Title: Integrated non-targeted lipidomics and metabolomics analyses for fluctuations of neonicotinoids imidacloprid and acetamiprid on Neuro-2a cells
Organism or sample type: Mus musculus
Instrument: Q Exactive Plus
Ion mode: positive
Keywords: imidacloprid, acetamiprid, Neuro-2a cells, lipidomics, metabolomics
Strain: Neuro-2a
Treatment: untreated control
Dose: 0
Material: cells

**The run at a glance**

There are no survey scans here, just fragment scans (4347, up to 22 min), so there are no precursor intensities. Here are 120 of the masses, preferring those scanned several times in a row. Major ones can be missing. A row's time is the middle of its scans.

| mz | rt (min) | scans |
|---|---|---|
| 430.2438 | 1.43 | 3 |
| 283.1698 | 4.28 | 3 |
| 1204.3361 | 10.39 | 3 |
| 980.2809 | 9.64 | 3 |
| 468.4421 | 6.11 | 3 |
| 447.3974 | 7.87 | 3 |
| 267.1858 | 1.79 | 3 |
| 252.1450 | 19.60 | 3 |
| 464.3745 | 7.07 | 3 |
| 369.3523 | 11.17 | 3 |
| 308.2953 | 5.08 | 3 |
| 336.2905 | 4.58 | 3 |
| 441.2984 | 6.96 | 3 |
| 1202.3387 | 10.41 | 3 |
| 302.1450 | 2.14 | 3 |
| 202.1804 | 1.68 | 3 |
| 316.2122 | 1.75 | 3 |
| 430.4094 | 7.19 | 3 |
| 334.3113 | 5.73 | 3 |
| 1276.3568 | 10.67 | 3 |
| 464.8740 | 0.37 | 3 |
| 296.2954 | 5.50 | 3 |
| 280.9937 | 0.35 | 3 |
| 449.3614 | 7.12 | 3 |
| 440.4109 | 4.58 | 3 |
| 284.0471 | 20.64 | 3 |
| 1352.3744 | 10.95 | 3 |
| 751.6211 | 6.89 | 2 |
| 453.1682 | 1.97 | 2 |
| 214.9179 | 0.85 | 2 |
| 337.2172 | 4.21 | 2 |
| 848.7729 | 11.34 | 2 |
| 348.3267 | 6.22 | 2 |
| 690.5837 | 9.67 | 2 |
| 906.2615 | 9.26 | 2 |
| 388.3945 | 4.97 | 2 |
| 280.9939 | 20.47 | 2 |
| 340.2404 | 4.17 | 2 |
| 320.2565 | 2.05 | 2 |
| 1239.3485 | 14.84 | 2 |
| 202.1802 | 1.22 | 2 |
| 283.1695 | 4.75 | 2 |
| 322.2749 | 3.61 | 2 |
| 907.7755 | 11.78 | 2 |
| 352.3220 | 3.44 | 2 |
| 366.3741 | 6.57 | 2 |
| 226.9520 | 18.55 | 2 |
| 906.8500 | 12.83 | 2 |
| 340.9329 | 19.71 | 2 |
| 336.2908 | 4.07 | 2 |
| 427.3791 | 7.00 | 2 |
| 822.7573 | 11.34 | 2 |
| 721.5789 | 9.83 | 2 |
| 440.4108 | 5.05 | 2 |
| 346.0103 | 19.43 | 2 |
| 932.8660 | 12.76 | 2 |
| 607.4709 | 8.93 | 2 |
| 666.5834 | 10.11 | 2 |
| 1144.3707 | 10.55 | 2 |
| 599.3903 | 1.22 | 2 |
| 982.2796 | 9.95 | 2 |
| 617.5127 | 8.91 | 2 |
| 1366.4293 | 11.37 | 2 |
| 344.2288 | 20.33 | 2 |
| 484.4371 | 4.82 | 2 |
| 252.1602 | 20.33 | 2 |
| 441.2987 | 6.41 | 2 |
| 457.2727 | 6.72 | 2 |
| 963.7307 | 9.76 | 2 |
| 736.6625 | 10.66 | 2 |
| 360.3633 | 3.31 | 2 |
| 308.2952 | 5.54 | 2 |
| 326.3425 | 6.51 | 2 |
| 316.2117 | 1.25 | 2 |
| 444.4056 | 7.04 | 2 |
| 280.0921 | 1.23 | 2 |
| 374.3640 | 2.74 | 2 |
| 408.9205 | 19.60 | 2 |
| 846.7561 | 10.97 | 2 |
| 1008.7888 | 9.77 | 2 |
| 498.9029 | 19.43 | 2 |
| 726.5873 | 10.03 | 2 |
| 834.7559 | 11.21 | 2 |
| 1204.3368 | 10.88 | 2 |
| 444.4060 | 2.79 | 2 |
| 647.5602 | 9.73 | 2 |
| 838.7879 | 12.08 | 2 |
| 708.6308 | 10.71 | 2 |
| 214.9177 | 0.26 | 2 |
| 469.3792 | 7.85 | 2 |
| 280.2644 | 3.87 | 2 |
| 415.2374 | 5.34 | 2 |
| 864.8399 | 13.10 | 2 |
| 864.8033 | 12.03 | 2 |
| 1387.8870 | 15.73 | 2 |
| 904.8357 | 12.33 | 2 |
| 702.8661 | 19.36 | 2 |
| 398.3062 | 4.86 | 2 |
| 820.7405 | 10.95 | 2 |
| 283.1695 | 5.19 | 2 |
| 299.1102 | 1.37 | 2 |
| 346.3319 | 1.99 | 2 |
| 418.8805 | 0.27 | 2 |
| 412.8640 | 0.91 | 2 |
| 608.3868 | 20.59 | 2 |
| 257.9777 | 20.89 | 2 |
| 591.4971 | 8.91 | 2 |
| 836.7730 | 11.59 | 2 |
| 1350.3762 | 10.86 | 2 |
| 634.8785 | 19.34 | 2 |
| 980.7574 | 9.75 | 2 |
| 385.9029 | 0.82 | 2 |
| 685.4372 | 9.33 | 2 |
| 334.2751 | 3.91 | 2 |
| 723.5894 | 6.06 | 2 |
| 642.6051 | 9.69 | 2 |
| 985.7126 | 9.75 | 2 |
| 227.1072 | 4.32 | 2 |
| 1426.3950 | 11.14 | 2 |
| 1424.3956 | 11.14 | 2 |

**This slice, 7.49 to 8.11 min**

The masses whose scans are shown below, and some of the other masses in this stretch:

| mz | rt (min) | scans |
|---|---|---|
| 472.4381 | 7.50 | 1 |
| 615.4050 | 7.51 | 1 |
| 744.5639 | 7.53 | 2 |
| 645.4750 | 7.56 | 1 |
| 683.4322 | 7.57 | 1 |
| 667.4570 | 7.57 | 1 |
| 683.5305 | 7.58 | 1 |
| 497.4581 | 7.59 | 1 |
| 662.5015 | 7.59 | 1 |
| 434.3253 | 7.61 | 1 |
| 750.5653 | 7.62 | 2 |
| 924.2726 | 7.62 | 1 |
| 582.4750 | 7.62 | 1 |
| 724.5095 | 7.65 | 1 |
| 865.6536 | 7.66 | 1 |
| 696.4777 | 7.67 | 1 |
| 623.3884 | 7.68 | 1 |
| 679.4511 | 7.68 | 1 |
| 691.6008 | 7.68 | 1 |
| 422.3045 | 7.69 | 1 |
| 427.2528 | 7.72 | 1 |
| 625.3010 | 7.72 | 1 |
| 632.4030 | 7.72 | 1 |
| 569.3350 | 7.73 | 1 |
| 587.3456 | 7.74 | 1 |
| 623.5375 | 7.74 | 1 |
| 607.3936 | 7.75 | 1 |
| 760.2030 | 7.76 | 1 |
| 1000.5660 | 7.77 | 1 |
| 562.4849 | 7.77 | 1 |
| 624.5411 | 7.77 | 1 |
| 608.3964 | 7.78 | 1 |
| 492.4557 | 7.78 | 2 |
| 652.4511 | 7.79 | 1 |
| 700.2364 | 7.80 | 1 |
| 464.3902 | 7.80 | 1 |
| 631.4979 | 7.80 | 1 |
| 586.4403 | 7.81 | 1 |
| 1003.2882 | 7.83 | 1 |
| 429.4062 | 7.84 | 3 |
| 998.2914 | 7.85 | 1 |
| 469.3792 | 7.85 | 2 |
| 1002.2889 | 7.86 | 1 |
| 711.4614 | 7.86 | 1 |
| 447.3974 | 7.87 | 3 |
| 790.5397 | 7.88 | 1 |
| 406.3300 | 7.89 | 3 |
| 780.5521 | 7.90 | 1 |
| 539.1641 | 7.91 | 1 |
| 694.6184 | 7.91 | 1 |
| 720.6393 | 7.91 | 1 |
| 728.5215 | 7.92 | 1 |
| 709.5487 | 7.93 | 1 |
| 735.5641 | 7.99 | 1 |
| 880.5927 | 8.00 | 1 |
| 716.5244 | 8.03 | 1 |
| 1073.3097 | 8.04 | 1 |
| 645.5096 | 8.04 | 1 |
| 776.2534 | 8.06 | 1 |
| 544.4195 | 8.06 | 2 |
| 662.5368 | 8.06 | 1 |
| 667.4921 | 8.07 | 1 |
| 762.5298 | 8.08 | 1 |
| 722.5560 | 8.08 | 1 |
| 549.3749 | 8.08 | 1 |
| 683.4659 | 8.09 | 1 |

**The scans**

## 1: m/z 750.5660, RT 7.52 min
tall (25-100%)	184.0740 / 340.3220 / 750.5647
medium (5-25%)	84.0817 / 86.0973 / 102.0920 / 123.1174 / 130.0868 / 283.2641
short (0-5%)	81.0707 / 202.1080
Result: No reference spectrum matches. Ranked ion formulas (unconfirmed): C40H81NO9P+ 0.83. The first would be C40H80NO9P as [M+H]+. Fragments with one fitting formula: 130.0868 C6H12NO2+, 102.0920 C5H12NO+, 86.0973 C5H12N+, 84.0817 C5H10N+.

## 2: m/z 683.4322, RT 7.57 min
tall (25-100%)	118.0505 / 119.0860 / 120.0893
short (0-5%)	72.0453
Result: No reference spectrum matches. No formula scored well. Fragments with one fitting formula: 119.0860 C9H11+, 118.0505 C4H8NO3+.

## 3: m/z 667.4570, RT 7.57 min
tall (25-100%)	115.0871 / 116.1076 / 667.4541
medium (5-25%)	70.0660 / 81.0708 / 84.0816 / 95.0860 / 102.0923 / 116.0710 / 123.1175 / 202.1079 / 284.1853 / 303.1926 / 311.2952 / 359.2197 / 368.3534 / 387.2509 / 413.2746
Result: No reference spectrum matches. No formula scored well. Fragments with one fitting formula: 116.1076 C6H14NO+, 115.0871 C5H11N2O+, 102.0923 C5H12NO+, 84.0816 C5H10N+, 81.0708 C6H9+.

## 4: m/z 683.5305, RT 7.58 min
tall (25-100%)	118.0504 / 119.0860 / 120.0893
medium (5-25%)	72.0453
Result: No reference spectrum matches. No formula scored well. Fragments with one fitting formula: 119.0860 C9H11+, 118.0504 C4H8NO3+, 72.0453 C3H6NO+.

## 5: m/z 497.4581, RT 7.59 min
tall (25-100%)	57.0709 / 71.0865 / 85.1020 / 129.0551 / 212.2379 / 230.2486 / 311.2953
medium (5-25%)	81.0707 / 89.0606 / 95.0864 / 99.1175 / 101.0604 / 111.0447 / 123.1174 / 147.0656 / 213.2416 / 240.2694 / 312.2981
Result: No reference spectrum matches. No formula scored well. Fragments with one fitting formula: 129.0551 C6H9O3+, 101.0604 C5H9O2+, 85.1020 C6H13+, 71.0865 C5H11+, 57.0709 C4H9+.

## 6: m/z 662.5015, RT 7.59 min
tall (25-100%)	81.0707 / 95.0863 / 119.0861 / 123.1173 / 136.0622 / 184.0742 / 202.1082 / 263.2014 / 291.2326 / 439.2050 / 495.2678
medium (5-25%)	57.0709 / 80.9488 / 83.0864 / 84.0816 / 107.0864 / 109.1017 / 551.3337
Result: Tentative composition C39H68NO7+. This ion alone may not settle the call.

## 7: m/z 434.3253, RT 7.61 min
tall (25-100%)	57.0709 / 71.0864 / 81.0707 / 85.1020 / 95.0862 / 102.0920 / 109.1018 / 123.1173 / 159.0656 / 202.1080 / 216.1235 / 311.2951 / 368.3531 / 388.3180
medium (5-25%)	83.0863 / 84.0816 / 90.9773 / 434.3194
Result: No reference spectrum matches. No formula scored well. Fragments with one fitting formula: 109.1018 C8H13+, 102.0920 C5H12NO+, 95.0862 C7H11+, 81.0707 C6H9+, 71.0864 C5H11+.

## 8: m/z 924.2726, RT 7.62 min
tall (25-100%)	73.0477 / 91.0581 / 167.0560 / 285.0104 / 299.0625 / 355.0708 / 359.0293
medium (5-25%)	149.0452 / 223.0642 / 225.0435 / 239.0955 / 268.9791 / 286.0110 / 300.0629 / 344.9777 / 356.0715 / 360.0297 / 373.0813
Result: Reads as siloxane background ion.

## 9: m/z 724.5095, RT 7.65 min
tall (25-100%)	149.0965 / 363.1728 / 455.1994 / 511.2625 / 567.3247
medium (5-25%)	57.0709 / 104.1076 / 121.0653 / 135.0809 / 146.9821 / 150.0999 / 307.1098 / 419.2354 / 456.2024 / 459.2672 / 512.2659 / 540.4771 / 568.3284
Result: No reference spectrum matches. No formula scored well. Fragments with one fitting formula: 121.0653 C8H9O+, 104.1076 C5H14NO+, 57.0709 C4H9+.

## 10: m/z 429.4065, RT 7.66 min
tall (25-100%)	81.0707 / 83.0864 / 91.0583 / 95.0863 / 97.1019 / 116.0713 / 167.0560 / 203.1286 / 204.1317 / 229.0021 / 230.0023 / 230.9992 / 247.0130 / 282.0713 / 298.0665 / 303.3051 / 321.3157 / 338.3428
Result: Tentative composition C25H53N2O3+. This scan alone may not settle the call.

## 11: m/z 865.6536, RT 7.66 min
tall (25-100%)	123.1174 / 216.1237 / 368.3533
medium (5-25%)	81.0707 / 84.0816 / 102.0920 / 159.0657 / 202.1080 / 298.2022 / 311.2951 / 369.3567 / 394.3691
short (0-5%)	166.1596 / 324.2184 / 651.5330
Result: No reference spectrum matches. No formula scored well. Fragments with one fitting formula: 102.0920 C5H12NO+, 84.0816 C5H10N+, 81.0707 C6H9+.

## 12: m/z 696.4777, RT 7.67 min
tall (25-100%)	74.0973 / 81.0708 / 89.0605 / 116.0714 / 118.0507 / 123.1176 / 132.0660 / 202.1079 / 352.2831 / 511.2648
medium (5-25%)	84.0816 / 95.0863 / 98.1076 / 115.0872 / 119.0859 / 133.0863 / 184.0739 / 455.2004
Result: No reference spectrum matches. No formula scored well. Fragments with one fitting formula: 132.0660 C5H10NO3+, 118.0507 C4H8NO3+, 89.0605 C4H9O2+, 81.0708 C6H9+, 74.0973 C4H12N+.

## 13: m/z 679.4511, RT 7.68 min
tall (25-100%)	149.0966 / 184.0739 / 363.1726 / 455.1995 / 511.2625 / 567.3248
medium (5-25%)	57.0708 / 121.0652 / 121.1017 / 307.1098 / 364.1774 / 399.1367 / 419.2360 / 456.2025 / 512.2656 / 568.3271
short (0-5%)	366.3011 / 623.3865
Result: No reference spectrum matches. No formula scored well. Fragments with one fitting formula: 121.1017 C9H13+, 121.0652 C8H9O+, 57.0708 C4H9+.

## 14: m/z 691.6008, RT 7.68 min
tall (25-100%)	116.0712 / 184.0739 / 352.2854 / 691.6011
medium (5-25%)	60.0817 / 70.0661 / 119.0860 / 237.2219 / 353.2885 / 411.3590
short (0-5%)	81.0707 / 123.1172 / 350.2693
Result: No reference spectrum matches. No formula scored well. Fragments with one fitting formula: 119.0860 C9H11+, 116.0712 C5H10NO2+, 70.0661 C4H8N+, 60.0817 C3H10N+.

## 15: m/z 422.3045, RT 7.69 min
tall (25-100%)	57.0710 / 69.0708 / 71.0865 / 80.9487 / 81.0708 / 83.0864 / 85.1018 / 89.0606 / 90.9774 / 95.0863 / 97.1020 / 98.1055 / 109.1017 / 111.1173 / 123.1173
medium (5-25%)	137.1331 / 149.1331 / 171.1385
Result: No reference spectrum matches. No formula scored well. Fragments with one fitting formula: 109.1017 C8H13+, 97.1020 C7H13+, 95.0863 C7H11+, 83.0864 C6H11+, 81.0708 C6H9+.

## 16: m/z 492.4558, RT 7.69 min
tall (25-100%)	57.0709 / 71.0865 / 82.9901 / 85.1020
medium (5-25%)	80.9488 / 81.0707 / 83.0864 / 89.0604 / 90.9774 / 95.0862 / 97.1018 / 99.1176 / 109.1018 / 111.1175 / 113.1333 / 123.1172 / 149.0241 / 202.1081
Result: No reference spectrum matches. Ranked ion formulas (unconfirmed): C35H58N+ 0.31. Fragments with one fitting formula: 95.0862 C7H11+, 85.1020 C6H13+, 81.0707 C6H9+, 71.0865 C5H11+, 57.0709 C4H9+.

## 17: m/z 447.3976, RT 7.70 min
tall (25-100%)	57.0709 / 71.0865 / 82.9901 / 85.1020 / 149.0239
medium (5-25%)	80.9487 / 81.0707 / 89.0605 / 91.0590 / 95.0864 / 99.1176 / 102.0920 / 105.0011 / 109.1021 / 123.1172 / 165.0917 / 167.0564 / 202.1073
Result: C26H56O3P+; most likely C26H55O3P as [M+H]+. No structure assigned. This ion alone may not settle the call.

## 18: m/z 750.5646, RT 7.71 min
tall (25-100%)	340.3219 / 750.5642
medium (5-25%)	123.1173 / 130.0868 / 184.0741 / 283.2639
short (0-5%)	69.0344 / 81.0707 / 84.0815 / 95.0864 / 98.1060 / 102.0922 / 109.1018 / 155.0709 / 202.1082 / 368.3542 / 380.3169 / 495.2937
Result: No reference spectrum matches. Ranked ion formulas (unconfirmed): C40H81NO9P+ 0.75. The first would be C40H80NO9P as [M+H]+. Fragments with one fitting formula: 130.0868 C6H12NO2+, 102.0922 C5H12NO+, 95.0864 C7H11+, 84.0815 C5H10N+, 81.0707 C6H9+.

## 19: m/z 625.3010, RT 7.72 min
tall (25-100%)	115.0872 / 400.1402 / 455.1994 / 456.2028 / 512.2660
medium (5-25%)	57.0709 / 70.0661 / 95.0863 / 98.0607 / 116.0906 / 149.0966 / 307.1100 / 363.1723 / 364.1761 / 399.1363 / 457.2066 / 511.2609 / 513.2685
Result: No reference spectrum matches. No formula scored well. Fragments with one fitting formula: 115.0872 C5H11N2O+, 98.0607 C5H8NO+, 95.0863 C7H11+, 70.0661 C4H8N+.

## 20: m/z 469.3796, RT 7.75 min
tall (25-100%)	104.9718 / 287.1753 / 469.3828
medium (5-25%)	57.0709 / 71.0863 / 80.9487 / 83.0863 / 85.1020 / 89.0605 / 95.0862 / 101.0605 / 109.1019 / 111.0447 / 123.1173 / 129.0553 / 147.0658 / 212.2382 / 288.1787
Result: Comes out with scan 17, and the two masses fit one molecule, C26H55O3P, as [M+H]+ there and [M+Na]+ here. The ion is then C26H55NaO3P+.
Ranked candidates for C26H55O3P [M+Na]+: 0.33 ditridecyl hydrogen phosphite, CCCCCCCCCCCCCOP(O)OCCCCCCCCCCCCC; 0.11 bis(11-methyldodecyl) hydrogen phosphite, CC(C)CCCCCCCCCCOP(O)OCCCCCCCCCCC(C)C; 0.56 something else

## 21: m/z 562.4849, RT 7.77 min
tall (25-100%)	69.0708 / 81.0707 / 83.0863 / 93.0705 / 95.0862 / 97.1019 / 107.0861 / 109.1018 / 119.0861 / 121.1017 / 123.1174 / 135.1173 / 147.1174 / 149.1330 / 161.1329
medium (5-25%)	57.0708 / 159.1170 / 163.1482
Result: Level 4: C35H64NO4+.

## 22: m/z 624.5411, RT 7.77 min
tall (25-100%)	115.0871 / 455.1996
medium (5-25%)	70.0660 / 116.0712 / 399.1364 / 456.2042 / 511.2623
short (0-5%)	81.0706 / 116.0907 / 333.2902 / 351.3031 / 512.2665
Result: C37H71N2O5+; most likely C37H70N2O5 as [M+H]+. No structure assigned. Likely class: Carboxylic acids and derivatives. What was isolated is the M+1 isotope of that ion.

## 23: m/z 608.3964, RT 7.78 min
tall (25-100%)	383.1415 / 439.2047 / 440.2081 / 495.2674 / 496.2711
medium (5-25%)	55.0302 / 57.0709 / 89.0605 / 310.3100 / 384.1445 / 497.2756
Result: C38H56O4P+; most likely C38H55O4P as [M+H]+. No structure assigned. Likely class: Organic phosphoric acids and derivatives. What was isolated is the M+1 isotope of that ion.

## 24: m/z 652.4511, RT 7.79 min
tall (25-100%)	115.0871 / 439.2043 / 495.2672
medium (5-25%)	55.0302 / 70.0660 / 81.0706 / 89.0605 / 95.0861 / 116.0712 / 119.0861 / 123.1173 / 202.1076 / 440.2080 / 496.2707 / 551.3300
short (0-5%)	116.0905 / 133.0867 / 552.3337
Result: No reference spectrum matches. No formula scored well. Fragments with one fitting formula: 119.0861 C9H11+, 116.0712 C5H10NO2+, 115.0871 C5H11N2O+, 89.0605 C4H9O2+, 70.0660 C4H8N+.

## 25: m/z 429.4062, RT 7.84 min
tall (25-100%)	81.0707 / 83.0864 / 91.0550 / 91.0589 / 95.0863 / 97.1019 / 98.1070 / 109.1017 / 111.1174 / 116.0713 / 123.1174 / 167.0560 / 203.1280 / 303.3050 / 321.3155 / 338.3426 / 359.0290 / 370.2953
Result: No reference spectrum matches. No formula scored well. Precursor loses C3H9NO2 to 338.3426. Fragments with one fitting formula: 116.0713 C5H10NO2+, 97.1019 C7H13+, 95.0863 C7H11+, 91.0550 C7H7+, 83.0864 C6H11+.

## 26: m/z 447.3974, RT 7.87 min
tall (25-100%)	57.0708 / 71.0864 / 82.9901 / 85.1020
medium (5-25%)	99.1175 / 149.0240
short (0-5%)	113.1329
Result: C26H56O3P+; most likely C26H55O3P as [M+H]+. No structure assigned.

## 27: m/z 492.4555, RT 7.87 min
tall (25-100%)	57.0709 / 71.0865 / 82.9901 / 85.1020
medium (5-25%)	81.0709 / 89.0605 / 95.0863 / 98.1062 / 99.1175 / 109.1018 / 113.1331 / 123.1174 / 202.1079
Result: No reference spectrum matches. No formula scored well. Fragments with one fitting formula: 113.1331 C8H17+, 99.1175 C7H15+, 85.1020 C6H13+, 71.0865 C5H11+, 57.0709 C4H9+.

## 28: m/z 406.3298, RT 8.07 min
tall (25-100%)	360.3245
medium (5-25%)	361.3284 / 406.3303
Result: Composition C23H45NNaO3+; not identified further. This ion alone may not settle the call.

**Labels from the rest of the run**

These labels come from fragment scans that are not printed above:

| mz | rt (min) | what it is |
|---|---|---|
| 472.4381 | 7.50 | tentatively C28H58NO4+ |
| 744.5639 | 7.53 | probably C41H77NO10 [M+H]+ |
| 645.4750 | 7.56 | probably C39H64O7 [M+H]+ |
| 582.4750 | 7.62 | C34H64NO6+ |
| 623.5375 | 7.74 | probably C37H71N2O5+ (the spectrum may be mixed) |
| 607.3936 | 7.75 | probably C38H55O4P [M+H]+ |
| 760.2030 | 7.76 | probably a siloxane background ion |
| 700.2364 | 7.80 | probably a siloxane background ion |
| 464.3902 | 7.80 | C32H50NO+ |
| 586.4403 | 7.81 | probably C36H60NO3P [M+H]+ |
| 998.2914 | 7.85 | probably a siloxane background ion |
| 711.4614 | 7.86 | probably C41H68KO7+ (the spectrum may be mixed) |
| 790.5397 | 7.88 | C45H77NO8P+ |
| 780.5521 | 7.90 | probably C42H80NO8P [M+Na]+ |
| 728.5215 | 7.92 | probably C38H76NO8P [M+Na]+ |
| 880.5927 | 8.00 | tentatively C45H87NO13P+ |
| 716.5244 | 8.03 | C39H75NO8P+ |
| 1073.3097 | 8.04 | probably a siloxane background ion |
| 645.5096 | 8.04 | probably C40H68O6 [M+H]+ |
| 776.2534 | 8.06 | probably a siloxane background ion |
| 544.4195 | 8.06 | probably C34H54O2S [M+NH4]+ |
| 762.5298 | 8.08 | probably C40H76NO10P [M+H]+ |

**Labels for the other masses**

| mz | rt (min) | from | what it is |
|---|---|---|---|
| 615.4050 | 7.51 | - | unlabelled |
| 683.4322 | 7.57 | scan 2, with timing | probably [M+K]+ of the molecule that gives 645.4750 (C39H64O7) |
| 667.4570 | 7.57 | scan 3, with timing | probably [M+Na]+ of the molecule that gives 645.4750 (C39H64O7) |
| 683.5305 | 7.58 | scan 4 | unlabelled |
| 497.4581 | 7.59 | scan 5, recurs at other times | unlabelled (perhaps background, or a peak's tail) |
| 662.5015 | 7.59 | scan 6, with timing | probably [M+NH4]+ of the molecule that gives 645.4750 (C39H64O7) |
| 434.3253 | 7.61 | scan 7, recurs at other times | unlabelled (perhaps background, or a peak's tail) |
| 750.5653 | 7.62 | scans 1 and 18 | unlabelled |
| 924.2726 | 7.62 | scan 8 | probably a siloxane background ion |
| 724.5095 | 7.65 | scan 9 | unlabelled |
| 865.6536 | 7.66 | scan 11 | unlabelled |
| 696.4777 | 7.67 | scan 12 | unlabelled |
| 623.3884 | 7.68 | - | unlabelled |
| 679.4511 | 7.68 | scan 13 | unlabelled |
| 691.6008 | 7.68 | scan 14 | unlabelled |
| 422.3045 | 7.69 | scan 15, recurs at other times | unlabelled (perhaps background, or a peak's tail) |
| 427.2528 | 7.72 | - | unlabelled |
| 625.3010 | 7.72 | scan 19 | unlabelled |
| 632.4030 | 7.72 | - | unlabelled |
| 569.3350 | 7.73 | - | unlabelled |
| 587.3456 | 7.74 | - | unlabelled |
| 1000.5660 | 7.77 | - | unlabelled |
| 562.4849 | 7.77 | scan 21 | C35H64NO4+ |
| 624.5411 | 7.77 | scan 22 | perhaps an isotope peak of C37H71N2O5+ |
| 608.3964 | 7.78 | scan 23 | perhaps an isotope peak of C38H56O4P+ |
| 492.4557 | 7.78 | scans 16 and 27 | unlabelled |
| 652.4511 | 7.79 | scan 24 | unlabelled |
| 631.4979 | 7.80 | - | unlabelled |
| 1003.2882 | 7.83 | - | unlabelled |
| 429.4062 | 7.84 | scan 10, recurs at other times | tentatively C25H53N2O3+ (perhaps background, or a peak's tail) |
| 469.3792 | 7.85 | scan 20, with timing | probably [M+Na]+ of the molecule that gives 447.3974 (C26H55O3P) |
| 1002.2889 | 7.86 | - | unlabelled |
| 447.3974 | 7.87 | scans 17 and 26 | probably C26H55O3P [M+H]+ |
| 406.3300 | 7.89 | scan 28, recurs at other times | probably C23H45NNaO3+ (perhaps background, or a peak's tail) |
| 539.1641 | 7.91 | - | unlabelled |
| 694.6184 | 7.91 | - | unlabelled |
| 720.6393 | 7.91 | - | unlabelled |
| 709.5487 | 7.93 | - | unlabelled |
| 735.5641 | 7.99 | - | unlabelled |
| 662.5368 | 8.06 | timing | probably [M+NH4]+ of the molecule that gives 645.5096 (C40H68O6) |
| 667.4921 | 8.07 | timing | probably [M+Na]+ of the molecule that gives 645.5096 (C40H68O6) |
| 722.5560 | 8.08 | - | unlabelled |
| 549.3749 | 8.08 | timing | probably [M+Na]+ of the molecule that gives 544.4195 (C34H54O2S) |
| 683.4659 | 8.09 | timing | probably [M+K]+ of the molecule that gives 645.5096 (C40H68O6) |

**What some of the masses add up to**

- At 7.56 min, 4 masses probably come from one molecule, C39H64O7: 645.4750 [M+H]+, 667.4570 [M+Na]+, 662.5015 [M+NH4]+ and 683.4322 [M+K]+.
- At 7.87 min, 2 masses probably come from one molecule, C26H55O3P: 447.3974 [M+H]+ and 469.3792 [M+Na]+.
- At 8.04 min, 4 masses probably come from one molecule, C40H68O6: 645.5096 [M+H]+, 667.4921 [M+Na]+, 662.5368 [M+NH4]+ and 683.4659 [M+K]+.
- At 8.06 min, 2 masses probably come from one molecule, C34H54O2S: 544.4195 [M+NH4]+ and 549.3749 [M+Na]+.